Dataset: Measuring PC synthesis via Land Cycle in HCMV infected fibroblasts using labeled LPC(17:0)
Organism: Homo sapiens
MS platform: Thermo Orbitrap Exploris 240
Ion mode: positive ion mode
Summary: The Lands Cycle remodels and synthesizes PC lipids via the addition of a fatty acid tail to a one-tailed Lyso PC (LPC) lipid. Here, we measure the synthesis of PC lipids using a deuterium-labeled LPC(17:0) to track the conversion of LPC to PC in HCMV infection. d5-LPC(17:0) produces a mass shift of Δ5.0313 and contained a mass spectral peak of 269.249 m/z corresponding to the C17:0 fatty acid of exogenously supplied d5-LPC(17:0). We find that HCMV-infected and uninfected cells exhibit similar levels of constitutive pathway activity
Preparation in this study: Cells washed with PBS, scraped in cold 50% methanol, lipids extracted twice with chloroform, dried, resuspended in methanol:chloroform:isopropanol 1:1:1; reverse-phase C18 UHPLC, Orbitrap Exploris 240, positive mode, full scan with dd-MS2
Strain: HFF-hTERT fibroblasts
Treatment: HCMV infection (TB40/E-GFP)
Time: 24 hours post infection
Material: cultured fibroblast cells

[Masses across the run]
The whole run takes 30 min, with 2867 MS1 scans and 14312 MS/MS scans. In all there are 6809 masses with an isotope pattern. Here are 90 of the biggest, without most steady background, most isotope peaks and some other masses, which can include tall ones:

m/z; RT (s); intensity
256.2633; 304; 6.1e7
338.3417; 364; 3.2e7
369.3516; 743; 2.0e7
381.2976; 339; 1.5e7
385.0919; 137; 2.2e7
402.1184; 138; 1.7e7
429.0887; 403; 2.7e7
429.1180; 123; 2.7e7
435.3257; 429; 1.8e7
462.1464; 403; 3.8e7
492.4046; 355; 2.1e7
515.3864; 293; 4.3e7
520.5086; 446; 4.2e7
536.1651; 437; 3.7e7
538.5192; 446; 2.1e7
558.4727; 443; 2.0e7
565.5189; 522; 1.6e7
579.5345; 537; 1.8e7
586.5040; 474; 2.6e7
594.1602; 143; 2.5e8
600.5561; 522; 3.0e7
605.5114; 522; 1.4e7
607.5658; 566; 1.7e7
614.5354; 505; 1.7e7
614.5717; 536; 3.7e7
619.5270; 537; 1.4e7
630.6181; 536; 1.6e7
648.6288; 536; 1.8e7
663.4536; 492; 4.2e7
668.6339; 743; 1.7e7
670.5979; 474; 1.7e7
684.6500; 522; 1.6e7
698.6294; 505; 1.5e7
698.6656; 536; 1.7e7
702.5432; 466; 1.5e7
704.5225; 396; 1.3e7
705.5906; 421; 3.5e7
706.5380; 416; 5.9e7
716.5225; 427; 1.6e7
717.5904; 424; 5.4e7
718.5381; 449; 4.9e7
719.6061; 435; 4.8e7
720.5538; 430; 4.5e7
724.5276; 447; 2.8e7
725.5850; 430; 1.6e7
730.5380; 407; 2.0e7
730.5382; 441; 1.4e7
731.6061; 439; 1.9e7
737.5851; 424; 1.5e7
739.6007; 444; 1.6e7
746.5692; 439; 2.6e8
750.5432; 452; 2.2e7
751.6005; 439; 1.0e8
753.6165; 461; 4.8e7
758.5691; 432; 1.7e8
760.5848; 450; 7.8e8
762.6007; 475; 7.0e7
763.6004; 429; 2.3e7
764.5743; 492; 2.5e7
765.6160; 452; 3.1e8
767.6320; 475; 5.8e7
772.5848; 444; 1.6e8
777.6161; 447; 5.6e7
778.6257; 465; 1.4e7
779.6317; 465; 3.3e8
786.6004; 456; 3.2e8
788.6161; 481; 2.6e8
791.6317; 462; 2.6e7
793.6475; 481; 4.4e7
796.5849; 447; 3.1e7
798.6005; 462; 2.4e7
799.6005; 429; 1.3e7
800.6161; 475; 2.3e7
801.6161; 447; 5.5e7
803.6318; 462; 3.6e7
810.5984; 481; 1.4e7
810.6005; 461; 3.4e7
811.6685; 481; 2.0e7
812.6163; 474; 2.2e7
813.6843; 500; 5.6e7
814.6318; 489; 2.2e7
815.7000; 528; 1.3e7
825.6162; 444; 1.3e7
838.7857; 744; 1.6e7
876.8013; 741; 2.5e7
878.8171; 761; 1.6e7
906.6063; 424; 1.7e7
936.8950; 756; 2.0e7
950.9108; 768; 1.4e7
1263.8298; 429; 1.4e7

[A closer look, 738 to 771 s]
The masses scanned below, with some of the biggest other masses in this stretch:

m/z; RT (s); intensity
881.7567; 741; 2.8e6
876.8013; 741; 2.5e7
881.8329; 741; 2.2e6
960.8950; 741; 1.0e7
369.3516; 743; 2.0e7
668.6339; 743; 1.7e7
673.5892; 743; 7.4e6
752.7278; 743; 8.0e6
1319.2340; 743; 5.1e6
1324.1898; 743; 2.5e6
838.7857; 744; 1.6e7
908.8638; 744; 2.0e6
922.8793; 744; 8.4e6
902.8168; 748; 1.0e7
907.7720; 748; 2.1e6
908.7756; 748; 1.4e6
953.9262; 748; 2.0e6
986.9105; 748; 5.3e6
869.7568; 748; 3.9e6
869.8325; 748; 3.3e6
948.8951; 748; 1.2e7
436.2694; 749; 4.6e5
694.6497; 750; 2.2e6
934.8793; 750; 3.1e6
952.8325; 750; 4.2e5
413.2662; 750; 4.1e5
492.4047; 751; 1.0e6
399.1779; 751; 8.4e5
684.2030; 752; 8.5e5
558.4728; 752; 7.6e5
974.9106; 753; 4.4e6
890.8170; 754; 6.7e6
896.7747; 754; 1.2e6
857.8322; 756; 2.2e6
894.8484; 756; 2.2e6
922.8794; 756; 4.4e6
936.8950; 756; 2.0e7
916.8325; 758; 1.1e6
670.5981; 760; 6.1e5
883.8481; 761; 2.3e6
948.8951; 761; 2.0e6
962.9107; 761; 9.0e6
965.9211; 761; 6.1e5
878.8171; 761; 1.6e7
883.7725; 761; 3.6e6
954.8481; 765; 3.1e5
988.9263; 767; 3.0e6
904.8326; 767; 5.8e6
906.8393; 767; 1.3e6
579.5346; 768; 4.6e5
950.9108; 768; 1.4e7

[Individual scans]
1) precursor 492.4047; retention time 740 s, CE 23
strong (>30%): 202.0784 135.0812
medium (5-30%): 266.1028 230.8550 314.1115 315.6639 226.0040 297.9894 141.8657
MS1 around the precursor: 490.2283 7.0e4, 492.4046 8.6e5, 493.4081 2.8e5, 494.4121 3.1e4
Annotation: Ion formula probably C30H54NO4+. This scan alone may not settle the call. Much of the strong signal is not assigned to this ion.

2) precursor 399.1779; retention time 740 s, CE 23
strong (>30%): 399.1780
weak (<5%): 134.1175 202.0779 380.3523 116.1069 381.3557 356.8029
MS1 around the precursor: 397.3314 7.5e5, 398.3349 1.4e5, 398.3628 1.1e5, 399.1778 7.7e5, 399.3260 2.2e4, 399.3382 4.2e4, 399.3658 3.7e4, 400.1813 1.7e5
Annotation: Ion formula probably C21H28NaO6+. Another ion of the same compound would help confirm this.

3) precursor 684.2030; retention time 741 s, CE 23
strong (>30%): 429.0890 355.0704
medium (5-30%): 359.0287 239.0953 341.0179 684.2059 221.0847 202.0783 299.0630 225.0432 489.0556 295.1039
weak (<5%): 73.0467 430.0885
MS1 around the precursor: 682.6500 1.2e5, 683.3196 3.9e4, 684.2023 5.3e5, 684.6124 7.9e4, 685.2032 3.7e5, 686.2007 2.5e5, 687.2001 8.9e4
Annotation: Reads as siloxane background ion. Confidence 0.95.

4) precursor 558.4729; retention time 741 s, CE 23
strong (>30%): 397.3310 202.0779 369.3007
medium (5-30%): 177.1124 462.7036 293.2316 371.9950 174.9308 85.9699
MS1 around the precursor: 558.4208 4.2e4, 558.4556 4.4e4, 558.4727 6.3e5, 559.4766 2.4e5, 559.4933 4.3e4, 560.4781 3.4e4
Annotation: C32H64NO6+; most likely C32H60O6 as [M+NH4]+. No structure assigned. Confidence 0.96.
Fragment ions: m/z 397.3310 C24H45O4+ | m/z 369.3007 C22H41O4+ | m/z 293.2316 C15H33O5+
Possible structures for C32H60O6 [M+NH4]+ (probability): 2,2-bis(octanoyloxymethyl)butyl decanoate, CCCCCCCCCC(=O)OCC(CC)(COC(=O)CCCCCCC)COC(=O)CCCCCCC (0.08) | other (0.92)

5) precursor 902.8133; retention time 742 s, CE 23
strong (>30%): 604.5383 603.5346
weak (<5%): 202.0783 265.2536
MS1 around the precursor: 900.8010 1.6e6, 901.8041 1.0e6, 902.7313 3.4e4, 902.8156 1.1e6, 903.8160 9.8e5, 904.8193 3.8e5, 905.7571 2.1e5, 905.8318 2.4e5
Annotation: Ion formula probably C55H109NNaO6+. Another ion of the same compound would help confirm this. Confidence 0.63.

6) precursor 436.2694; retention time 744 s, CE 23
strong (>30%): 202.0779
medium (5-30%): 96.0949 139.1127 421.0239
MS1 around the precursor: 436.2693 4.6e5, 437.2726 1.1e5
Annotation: Ion formula probably C24H38NO6+. Confidence 0.64.
Fragment ions: m/z 139.1127 C9H15O+

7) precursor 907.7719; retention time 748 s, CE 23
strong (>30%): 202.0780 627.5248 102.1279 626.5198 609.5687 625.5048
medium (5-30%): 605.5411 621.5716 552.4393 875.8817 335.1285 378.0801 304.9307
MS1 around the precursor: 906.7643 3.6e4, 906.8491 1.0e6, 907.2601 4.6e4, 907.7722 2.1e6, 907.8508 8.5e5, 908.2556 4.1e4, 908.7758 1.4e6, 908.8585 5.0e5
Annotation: Composition C57H104NaO6+; not identified further. This scan alone may not settle the call. Much of the strong signal is not assigned to this ion.

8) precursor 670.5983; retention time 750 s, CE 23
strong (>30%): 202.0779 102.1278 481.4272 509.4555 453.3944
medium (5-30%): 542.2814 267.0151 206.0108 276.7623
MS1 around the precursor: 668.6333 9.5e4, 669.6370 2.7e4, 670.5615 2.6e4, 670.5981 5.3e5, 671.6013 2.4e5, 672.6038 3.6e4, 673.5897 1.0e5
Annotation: Composition C40H80NO6+; not identified further.

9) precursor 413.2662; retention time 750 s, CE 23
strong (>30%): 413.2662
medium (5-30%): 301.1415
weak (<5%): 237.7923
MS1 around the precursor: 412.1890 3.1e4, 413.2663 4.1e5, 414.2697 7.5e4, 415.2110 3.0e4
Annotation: [M+Na]+ of C24H38O4; a weak lead is Diisooctyl phthalate, CC(C)CCCCCOC(=O)c1ccccc1C(=O)OCCCCCC(C)C or something close to it. Confidence 0.50. Likely class: Benzene and substituted derivatives. This scan alone may not settle the call.
Fragment ions: m/z 413.2662 precursor | m/z 301.1415 C16H22NaO4+

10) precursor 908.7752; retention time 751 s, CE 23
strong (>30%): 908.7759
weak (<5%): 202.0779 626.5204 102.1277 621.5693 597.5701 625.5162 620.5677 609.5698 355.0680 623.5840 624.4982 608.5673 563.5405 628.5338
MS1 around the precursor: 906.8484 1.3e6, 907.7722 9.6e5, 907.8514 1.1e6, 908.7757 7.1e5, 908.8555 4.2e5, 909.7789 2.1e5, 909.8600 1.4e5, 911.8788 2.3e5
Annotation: Composition C57H104NaO6+; not identified further. The selected precursor is its M+1 isotope peak.

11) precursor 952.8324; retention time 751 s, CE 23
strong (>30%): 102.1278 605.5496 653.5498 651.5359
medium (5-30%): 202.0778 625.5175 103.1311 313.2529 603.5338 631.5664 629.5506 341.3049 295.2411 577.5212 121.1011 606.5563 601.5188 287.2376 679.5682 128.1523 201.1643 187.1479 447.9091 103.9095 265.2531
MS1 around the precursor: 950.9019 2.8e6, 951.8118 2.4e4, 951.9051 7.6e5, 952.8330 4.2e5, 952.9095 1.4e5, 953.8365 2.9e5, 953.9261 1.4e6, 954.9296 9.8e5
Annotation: Composition C61H110NO6+; not identified further. Confidence 0.99. Likely class: Glycerolipids.
Fragment ions: m/z 653.5498 C43H73O4+ | m/z 651.5359 C43H71O4+ | m/z 631.5664 C41H75O4+ | m/z 629.5506 C41H73O4+ | m/z 625.5175 C41H69O4+ | m/z 605.5496 C39H73O4+ | m/z 603.5338 C39H71O4+ | m/z 601.5188 C39H69O4+ | m/z 341.3049 C21H41O3+ | m/z 313.2529 C22H33O+ | m/z 295.2411 C22H31+ | m/z 287.2376 C20H31O+ | m/z 265.2531 C18H33O+ | m/z 201.1643 C15H21+ | m/z 187.1479 C14H19+ | m/z 121.1011 C9H13+

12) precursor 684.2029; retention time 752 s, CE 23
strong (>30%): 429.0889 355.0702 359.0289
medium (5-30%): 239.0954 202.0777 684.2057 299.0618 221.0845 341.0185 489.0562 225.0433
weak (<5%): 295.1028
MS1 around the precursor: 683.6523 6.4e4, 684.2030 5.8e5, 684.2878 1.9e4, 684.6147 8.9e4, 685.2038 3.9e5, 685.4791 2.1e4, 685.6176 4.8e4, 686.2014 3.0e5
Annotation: Reads as siloxane background ion. Confidence 0.95.

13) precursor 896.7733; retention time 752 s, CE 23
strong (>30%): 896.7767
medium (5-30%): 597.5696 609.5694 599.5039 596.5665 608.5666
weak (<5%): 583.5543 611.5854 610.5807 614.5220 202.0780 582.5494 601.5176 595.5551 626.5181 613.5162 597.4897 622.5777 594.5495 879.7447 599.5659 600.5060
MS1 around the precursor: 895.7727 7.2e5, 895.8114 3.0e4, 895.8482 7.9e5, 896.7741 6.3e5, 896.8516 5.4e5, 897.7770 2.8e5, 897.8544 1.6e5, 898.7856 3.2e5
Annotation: Level 4: C57H102NO6+.
Fragment ions: m/z 896.7767 precursor | m/z 622.5777 C39H76NO4+ | m/z 601.5176 C39H69O4+ | m/z 599.5039 C39H67O4+

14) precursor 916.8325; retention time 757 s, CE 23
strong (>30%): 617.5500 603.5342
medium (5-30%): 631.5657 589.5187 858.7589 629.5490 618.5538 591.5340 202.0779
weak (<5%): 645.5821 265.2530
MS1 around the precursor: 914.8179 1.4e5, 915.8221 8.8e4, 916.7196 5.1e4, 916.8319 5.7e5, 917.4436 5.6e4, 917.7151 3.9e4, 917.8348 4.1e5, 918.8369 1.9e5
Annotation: Ion formula probably C58H110NO6+.
Fragment ions: m/z 645.5821 C42H77O4+ | m/z 631.5657 C41H75O4+ | m/z 629.5490 C41H73O4+ | m/z 617.5500 C40H73O4+ | m/z 603.5342 C39H71O4+ | m/z 591.5340 C38H71O4+ | m/z 589.5187 C38H69O4+

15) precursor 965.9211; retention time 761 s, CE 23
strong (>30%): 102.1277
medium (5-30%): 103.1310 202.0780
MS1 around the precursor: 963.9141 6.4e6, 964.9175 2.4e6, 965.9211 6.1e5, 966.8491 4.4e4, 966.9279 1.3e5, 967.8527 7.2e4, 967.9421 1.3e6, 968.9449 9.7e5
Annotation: Composition C60H121N2O6+; not identified further. Another ion of the same compound would help confirm this. Confidence 0.90.
Fragment ions: m/z 102.1277 C6H16N+

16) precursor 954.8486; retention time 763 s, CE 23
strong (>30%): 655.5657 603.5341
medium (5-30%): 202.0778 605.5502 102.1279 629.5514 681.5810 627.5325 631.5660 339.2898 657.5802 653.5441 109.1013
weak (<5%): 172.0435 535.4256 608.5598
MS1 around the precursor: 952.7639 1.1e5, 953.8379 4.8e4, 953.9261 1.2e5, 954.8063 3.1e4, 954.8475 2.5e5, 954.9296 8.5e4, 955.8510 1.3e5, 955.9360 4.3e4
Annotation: Composition C61H112NO6+; not identified further. Confidence 0.99. Likely class: Glycerolipids.
Fragment ions: m/z 681.5810 C45H77O4+ | m/z 657.5802 C43H77O4+ | m/z 655.5657 C43H75O4+ | m/z 631.5660 C41H75O4+ | m/z 629.5514 C41H73O4+ | m/z 608.5598 C38H74NO4+ | m/z 605.5502 C39H73O4+ | m/z 603.5341 C39H71O4+ | m/z 339.2898 C21H39O3+ | m/z 109.1013 C8H13+

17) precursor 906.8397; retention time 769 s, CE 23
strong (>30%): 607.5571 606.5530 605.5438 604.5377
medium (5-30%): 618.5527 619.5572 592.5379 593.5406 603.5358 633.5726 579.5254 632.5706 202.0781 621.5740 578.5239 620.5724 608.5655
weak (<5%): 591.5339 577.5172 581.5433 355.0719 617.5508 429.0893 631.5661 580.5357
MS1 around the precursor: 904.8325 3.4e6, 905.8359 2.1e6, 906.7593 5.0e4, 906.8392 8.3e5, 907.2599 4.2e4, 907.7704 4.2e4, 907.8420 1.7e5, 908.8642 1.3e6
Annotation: Composition C57H110NO6+; not identified further. The selected precursor is its M+2 isotope peak.

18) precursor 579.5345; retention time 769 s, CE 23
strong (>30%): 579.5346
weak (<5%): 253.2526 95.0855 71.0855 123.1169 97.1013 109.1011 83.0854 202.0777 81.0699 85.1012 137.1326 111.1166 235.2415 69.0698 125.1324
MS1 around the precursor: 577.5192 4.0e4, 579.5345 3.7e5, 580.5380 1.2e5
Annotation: Ion formula probably C37H71O4+. Confidence 0.61. Likely class: Glycerolipids.
Fragment ions: m/z 579.5346 precursor | m/z 253.2526 C17H33O+ | m/z 235.2415 C17H31+ | m/z 137.1326 C10H17+ | m/z 125.1324 C9H17+ | m/z 123.1169 C9H15+ | m/z 111.1166 C8H15+ | m/z 109.1011 C8H13+ | m/z 97.1013 C7H13+ | m/z 95.0855 C7H11+ | m/z 85.1012 C6H13+ | m/z 83.0854 C6H11+ | m/z 81.0699 C6H9+ | m/z 71.0855 C5H11+ | m/z 69.0698 C5H9+

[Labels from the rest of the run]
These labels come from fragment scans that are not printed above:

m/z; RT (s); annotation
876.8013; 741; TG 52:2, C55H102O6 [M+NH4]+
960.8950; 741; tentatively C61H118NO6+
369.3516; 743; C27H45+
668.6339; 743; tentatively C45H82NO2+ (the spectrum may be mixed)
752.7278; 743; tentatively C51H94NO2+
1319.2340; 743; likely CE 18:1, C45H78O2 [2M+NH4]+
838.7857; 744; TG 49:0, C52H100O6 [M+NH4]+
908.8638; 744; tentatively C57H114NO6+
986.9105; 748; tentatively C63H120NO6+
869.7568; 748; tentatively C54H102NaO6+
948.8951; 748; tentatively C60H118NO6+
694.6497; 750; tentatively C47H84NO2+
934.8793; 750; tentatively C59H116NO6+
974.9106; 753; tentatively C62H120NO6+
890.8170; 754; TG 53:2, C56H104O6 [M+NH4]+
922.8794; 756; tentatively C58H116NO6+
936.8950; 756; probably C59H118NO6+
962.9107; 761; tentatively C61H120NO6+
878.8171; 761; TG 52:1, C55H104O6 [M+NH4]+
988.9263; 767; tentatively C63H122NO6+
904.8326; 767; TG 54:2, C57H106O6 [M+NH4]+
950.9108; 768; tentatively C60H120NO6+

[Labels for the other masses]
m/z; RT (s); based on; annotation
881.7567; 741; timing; probably [M+Na]+ of the molecule that gives 876.8013 (TG 52:2)
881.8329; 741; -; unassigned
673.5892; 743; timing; probably [M+Na]+ of the molecule that gives 668.6339 (tentatively C45H78O2)
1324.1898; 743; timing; probably [2M+Na]+ of the molecule that gives 1319.2340 (likely CE 18:1)
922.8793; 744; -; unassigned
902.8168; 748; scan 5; tentatively C55H109NNaO6+
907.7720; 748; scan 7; probably C57H104NaO6+ (the spectrum may be mixed)
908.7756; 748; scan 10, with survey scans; probably an isotope peak of 907.7720
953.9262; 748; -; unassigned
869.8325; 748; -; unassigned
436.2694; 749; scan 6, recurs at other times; tentatively C24H38NO6+ (perhaps background, or a peak's tail)
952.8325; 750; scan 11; C61H110NO6+
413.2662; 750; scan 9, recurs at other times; tentatively Diisooctyl phthalate or an isomer, C24H38O4 [M+Na]+, usually a lab contaminant (perhaps background, or a peak's tail)
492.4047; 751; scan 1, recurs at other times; tentatively C30H54NO4+ (the spectrum may be mixed) (perhaps background, or a peak's tail)
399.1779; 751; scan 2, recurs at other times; tentatively C21H28NaO6+ (perhaps background, or a peak's tail)
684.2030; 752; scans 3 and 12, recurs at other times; probably a siloxane background ion (perhaps background, or a peak's tail)
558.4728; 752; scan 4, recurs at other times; probably C32H60O6 [M+NH4]+ (perhaps background, or a peak's tail)
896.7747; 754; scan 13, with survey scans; probably an isotope peak of 895.7725, and not the ion that its scan alone suggests
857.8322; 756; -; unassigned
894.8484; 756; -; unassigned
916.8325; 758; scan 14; tentatively C58H110NO6+
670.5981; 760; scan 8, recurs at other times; probably C40H80NO6+ (perhaps background, or a peak's tail)
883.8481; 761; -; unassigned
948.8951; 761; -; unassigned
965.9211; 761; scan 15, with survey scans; probably an isotope peak of 962.9107, and not the ion that its scan alone suggests
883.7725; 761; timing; probably [M+Na]+ of the molecule that gives 878.8171 (TG 52:1)
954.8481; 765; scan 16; C61H112NO6+
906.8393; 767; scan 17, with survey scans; probably an isotope peak of 904.8326
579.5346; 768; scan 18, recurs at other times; tentatively C37H71O4+ (perhaps background, or a peak's tail)

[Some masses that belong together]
- At 741 s, 2 masses probably come from one molecule, TG 52:2 (C55H102O6): 876.8013 [M+NH4]+ and 881.7567 [M+Na]+.
- At 743 s, 2 masses probably come from one molecule, C45H78O2: 668.6339 [M+NH4]+ and 673.5892 [M+Na]+.
- At 743 s, 2 masses probably come from one molecule, likely CE 18:1 (C45H78O2): 1319.2340 [2M+NH4]+ and 1324.1898 [2M+Na]+.
- At 761 s, 2 masses probably come from one molecule, TG 52:1 (C55H104O6): 878.8171 [M+NH4]+ and 883.7725 [M+Na]+.